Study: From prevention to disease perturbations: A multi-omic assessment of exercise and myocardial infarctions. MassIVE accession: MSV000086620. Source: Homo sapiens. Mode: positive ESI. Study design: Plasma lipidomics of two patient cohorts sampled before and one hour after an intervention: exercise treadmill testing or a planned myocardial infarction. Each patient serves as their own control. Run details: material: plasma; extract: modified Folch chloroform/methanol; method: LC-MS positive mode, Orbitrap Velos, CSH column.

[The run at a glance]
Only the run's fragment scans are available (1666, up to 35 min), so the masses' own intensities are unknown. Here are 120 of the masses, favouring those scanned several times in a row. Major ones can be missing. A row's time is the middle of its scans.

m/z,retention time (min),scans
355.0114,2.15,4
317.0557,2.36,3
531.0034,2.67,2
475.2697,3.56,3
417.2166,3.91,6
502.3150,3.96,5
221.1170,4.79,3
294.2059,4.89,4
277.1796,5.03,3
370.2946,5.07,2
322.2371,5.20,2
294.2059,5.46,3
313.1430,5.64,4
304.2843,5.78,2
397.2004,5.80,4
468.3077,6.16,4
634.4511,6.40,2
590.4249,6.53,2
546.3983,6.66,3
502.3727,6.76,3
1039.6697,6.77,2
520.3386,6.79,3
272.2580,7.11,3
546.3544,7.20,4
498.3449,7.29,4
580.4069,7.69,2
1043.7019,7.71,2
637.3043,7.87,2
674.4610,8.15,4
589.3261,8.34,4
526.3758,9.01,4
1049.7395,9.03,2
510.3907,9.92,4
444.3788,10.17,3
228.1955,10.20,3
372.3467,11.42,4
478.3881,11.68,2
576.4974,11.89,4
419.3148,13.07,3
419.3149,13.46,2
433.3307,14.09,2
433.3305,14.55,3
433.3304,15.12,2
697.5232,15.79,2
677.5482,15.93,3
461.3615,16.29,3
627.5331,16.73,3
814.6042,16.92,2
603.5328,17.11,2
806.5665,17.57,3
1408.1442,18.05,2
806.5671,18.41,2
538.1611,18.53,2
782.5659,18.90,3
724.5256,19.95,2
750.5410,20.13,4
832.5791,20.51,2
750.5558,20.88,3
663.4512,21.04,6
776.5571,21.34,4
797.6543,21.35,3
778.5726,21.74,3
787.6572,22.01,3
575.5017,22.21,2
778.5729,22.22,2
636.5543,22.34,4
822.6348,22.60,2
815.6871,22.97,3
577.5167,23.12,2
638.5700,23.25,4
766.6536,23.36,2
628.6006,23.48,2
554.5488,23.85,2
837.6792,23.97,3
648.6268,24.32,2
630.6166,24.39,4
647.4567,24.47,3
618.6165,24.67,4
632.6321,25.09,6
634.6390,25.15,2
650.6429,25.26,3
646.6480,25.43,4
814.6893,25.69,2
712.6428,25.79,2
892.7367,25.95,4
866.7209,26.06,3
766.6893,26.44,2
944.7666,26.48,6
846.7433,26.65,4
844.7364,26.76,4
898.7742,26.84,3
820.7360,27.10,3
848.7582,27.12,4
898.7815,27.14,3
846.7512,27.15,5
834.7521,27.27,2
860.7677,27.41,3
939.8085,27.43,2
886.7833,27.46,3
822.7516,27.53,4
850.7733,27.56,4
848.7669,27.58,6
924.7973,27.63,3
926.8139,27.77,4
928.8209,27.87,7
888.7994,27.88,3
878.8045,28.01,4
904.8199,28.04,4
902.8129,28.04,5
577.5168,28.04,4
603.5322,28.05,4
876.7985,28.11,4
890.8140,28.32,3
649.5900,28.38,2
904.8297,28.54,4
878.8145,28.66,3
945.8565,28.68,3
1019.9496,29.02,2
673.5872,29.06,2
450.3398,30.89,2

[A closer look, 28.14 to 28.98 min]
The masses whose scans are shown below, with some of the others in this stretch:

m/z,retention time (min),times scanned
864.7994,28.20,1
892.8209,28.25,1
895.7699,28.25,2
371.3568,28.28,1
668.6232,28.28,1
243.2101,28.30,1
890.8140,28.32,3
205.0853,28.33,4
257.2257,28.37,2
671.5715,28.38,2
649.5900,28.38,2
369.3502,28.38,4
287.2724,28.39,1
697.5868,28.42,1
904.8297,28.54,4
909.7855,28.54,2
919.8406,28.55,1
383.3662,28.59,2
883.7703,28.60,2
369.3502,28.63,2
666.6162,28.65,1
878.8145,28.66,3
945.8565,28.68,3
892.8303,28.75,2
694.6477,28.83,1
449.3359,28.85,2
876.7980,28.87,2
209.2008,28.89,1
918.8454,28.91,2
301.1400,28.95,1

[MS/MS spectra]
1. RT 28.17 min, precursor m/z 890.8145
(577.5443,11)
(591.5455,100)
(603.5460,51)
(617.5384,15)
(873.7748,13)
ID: Tentative composition C56H108NO6+.

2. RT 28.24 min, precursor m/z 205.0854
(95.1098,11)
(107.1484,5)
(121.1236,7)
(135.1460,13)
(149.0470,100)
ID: The ion is C12H13O3+. A better scan would help confirm this. Much of the strong signal is not assigned to this ion.

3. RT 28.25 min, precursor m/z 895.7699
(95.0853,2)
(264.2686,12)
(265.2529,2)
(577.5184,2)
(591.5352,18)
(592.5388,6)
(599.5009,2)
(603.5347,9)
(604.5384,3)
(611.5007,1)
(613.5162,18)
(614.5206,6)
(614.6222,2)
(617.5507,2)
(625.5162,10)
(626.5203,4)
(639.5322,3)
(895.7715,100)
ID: Assigned ions: 639.5322 C40H72NaO4+, 625.5162 C39H70NaO4+, 617.5507 C40H73O4+, 603.5347 C39H71O4+, 591.5352 C38H71O4+, 265.2529 C18H33O+. Likely formula C56H104O6 ([M+Na]+, ion C56H104NaO6+).

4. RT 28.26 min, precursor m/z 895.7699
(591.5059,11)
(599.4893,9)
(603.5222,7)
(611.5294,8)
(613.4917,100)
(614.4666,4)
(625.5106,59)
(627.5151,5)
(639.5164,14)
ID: The ion is C56H104NaO6+. A better scan would help confirm this.

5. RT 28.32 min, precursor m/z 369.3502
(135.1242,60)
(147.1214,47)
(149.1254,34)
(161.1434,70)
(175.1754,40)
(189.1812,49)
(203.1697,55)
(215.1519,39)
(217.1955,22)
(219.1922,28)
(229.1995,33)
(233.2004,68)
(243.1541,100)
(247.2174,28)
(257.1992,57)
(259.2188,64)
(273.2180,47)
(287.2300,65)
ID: Tentative composition C27H45+. A better scan would help confirm this. Much of the strong signal is not assigned to this ion.

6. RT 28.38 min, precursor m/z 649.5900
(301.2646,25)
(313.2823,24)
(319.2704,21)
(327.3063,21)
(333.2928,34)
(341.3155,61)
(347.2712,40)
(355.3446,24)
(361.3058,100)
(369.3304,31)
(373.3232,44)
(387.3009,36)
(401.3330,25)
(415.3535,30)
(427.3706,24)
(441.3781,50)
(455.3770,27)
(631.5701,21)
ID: Tentative composition C45H77O2+. A better scan would help confirm this. Much of the strong signal is not assigned to this ion.

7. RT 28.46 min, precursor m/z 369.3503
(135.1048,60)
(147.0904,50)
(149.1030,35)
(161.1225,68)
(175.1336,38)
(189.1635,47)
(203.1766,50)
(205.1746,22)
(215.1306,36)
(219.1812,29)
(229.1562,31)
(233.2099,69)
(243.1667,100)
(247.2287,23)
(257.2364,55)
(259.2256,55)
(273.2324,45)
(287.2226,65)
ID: Tentative composition C27H45+. A better scan would help confirm this. Much of the strong signal is not assigned to this ion.

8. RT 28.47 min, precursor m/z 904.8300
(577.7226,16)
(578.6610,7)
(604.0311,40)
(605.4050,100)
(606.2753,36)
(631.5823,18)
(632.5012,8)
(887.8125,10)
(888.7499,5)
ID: Tentative composition C57H110NO6+. Much of the strong signal is not assigned to this ion.

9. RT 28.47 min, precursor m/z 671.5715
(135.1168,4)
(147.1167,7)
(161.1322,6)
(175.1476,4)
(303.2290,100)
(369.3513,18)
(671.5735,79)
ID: Assigned ions: 369.3513 C27H45+, 303.2290 C18H32NaO2+. C45H76O2, [M+Na]+: CE 18:2 or an isomer (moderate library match). The chain is known only by its carbons and double bonds.

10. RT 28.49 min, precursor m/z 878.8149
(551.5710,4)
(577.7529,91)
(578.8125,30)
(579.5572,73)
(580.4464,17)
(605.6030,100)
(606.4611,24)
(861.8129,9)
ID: Tentative composition C55H108NO6+.

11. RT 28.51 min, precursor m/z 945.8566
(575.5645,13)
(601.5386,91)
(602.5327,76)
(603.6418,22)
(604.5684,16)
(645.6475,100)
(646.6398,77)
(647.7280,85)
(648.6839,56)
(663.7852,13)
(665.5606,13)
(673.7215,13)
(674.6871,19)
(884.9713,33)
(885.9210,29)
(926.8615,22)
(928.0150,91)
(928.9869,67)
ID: Tentative composition C59H113N2O6+. This ion alone may not settle the call.

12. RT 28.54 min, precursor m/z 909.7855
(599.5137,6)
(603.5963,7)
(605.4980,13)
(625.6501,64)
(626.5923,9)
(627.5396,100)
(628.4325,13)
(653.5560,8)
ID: The ion is C57H106NaO6+. A better scan would help confirm this.

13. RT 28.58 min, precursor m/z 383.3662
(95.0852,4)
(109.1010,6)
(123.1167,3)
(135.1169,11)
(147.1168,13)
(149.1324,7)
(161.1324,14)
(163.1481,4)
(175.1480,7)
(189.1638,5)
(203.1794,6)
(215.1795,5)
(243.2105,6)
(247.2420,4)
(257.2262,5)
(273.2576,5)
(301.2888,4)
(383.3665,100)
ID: Assigned product ions: 161.1324 C12H17+, 147.1168 C11H15+, 135.1169 C10H15+. The ion is C28H47+.

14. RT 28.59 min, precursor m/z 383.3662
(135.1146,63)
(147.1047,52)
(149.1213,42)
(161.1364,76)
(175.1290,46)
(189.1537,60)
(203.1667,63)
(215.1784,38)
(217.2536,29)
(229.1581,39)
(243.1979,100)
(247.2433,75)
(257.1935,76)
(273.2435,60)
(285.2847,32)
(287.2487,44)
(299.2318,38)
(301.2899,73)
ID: The ion is C28H47+. A better scan would help confirm this. Much of the strong signal is not assigned to this ion.

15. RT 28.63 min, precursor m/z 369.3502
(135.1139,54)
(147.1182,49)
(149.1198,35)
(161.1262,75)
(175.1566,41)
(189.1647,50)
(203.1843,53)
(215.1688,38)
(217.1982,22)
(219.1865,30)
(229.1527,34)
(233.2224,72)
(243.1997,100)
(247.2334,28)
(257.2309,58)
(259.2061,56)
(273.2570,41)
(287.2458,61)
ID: Tentative composition C27H45+. A better scan would help confirm this. Much of the strong signal is not assigned to this ion.

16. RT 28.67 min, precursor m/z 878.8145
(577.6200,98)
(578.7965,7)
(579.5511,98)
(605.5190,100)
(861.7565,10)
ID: Tentative composition C55H108NO6+.

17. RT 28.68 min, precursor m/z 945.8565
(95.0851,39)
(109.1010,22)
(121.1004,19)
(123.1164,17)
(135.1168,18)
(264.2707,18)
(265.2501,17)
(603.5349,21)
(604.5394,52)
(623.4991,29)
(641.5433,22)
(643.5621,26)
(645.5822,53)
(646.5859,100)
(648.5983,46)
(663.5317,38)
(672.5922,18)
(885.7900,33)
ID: Tentative composition C59H113N2O6+. This ion alone may not settle the call.

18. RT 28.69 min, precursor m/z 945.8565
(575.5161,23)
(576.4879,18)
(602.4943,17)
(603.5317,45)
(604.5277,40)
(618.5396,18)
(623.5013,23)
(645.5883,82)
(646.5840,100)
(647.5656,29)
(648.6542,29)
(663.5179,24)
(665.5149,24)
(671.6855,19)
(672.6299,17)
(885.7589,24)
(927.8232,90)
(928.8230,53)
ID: Tentative composition C59H113N2O6+. This ion alone may not settle the call.

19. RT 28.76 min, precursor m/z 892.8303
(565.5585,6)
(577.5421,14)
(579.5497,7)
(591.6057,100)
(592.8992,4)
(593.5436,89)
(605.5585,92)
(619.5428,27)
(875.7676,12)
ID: Tentative composition C56H110NO6+.

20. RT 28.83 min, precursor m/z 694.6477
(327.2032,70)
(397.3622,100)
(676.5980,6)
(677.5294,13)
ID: Tentative composition C47H84NO2+. A better scan would help confirm this. Much of the strong signal is not assigned to this ion.

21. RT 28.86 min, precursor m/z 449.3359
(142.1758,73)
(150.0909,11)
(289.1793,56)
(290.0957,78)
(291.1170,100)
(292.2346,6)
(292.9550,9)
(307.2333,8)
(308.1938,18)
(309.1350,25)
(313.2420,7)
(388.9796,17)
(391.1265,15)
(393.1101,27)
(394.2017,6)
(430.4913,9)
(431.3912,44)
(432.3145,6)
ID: Tentative composition C26H45N2O4+. A better scan would help confirm this. Much of the strong signal is not assigned to this ion.

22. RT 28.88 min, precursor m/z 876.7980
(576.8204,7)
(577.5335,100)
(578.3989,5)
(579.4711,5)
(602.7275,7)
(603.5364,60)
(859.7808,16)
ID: Tentative composition C55H106NO6+. A better scan would help confirm this. Much of the strong signal is not assigned to this ion.

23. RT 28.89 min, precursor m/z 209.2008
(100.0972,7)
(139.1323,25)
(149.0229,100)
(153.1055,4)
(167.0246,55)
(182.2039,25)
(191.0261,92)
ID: The ion is C13H25N2+. A better scan would help confirm this. Much of the strong signal is not assigned to this ion.

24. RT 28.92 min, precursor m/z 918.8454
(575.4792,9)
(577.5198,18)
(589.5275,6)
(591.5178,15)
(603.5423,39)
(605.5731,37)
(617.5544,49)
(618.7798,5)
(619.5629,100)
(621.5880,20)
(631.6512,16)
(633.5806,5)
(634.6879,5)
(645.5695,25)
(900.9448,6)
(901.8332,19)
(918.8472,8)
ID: Peaks explained: 634.6879 C43H88NO+, 633.5806 C41H77O4+, 619.5629 C40H75O4+, 577.5198 C37H69O4+. The ion is C58H112NO6+.

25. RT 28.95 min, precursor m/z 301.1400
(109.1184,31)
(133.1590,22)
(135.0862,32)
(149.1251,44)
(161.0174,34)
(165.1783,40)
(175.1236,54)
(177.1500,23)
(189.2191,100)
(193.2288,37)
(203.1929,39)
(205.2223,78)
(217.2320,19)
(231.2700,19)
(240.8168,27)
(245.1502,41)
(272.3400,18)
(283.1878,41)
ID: Tentative composition C16H22NaO4+. A better scan would help confirm this.

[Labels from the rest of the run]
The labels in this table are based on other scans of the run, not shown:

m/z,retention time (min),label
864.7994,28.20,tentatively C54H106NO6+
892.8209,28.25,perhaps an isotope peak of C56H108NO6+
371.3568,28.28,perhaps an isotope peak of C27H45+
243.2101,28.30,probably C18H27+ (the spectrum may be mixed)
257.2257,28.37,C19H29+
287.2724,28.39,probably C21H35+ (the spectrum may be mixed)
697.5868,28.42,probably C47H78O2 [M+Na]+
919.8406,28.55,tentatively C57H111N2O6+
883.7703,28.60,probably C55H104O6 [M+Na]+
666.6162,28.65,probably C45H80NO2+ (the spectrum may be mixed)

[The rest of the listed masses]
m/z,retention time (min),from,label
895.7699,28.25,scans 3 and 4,probably C56H104O6 [M+Na]+
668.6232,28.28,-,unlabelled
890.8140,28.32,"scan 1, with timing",probably [M+NH4]+ of the molecule that gives 895.7699 (C56H104O6)
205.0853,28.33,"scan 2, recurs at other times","probably C12H13O3+ (the spectrum may be mixed) (perhaps background, or a peak's tail)"
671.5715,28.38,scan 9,"tentatively CE 18:2 or an isomer, C45H76O2 [M+Na]+"
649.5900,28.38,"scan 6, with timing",probably [M+H]+ of the molecule that gives 671.5715 (tentatively CE 18:2 or an isomer)
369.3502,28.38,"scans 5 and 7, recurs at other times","tentatively C27H45+ (the spectrum may be mixed) (perhaps background, or a peak's tail)"
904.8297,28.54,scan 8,tentatively C57H110NO6+ (the spectrum may be mixed)
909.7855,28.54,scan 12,probably C57H106NaO6+
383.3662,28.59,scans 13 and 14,C28H47+
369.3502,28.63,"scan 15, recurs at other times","tentatively C27H45+ (the spectrum may be mixed) (perhaps background, or a peak's tail)"
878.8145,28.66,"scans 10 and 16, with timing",probably [M+NH4]+ of the molecule that gives 883.7703 (C55H104O6)
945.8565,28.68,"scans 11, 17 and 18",tentatively C59H113N2O6+
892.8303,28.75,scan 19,tentatively C56H110NO6+
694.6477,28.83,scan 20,tentatively C47H84NO2+ (the spectrum may be mixed)
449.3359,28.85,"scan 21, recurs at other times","tentatively C26H45N2O4+ (the spectrum may be mixed) (perhaps background, or a peak's tail)"
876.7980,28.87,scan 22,tentatively C55H106NO6+ (the spectrum may be mixed)
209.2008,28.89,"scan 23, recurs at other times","probably C13H25N2+ (the spectrum may be mixed) (perhaps background, or a peak's tail)"
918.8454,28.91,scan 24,C58H112NO6+
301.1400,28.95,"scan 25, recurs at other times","tentatively C16H22NaO4+ (perhaps background, or a peak's tail)"

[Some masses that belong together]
- At 28.25 min, 2 masses probably come from one molecule, C56H104O6: 895.7699 [M+Na]+ and 890.8140 [M+NH4]+.
- At 28.38 min, 2 masses probably come from one molecule, tentatively CE 18:2 or an isomer (C45H76O2): 671.5715 [M+Na]+ and 649.5900 [M+H]+.
- At 28.60 min, 2 masses probably come from one molecule, C55H104O6: 883.7703 [M+Na]+ and 878.8145 [M+NH4]+.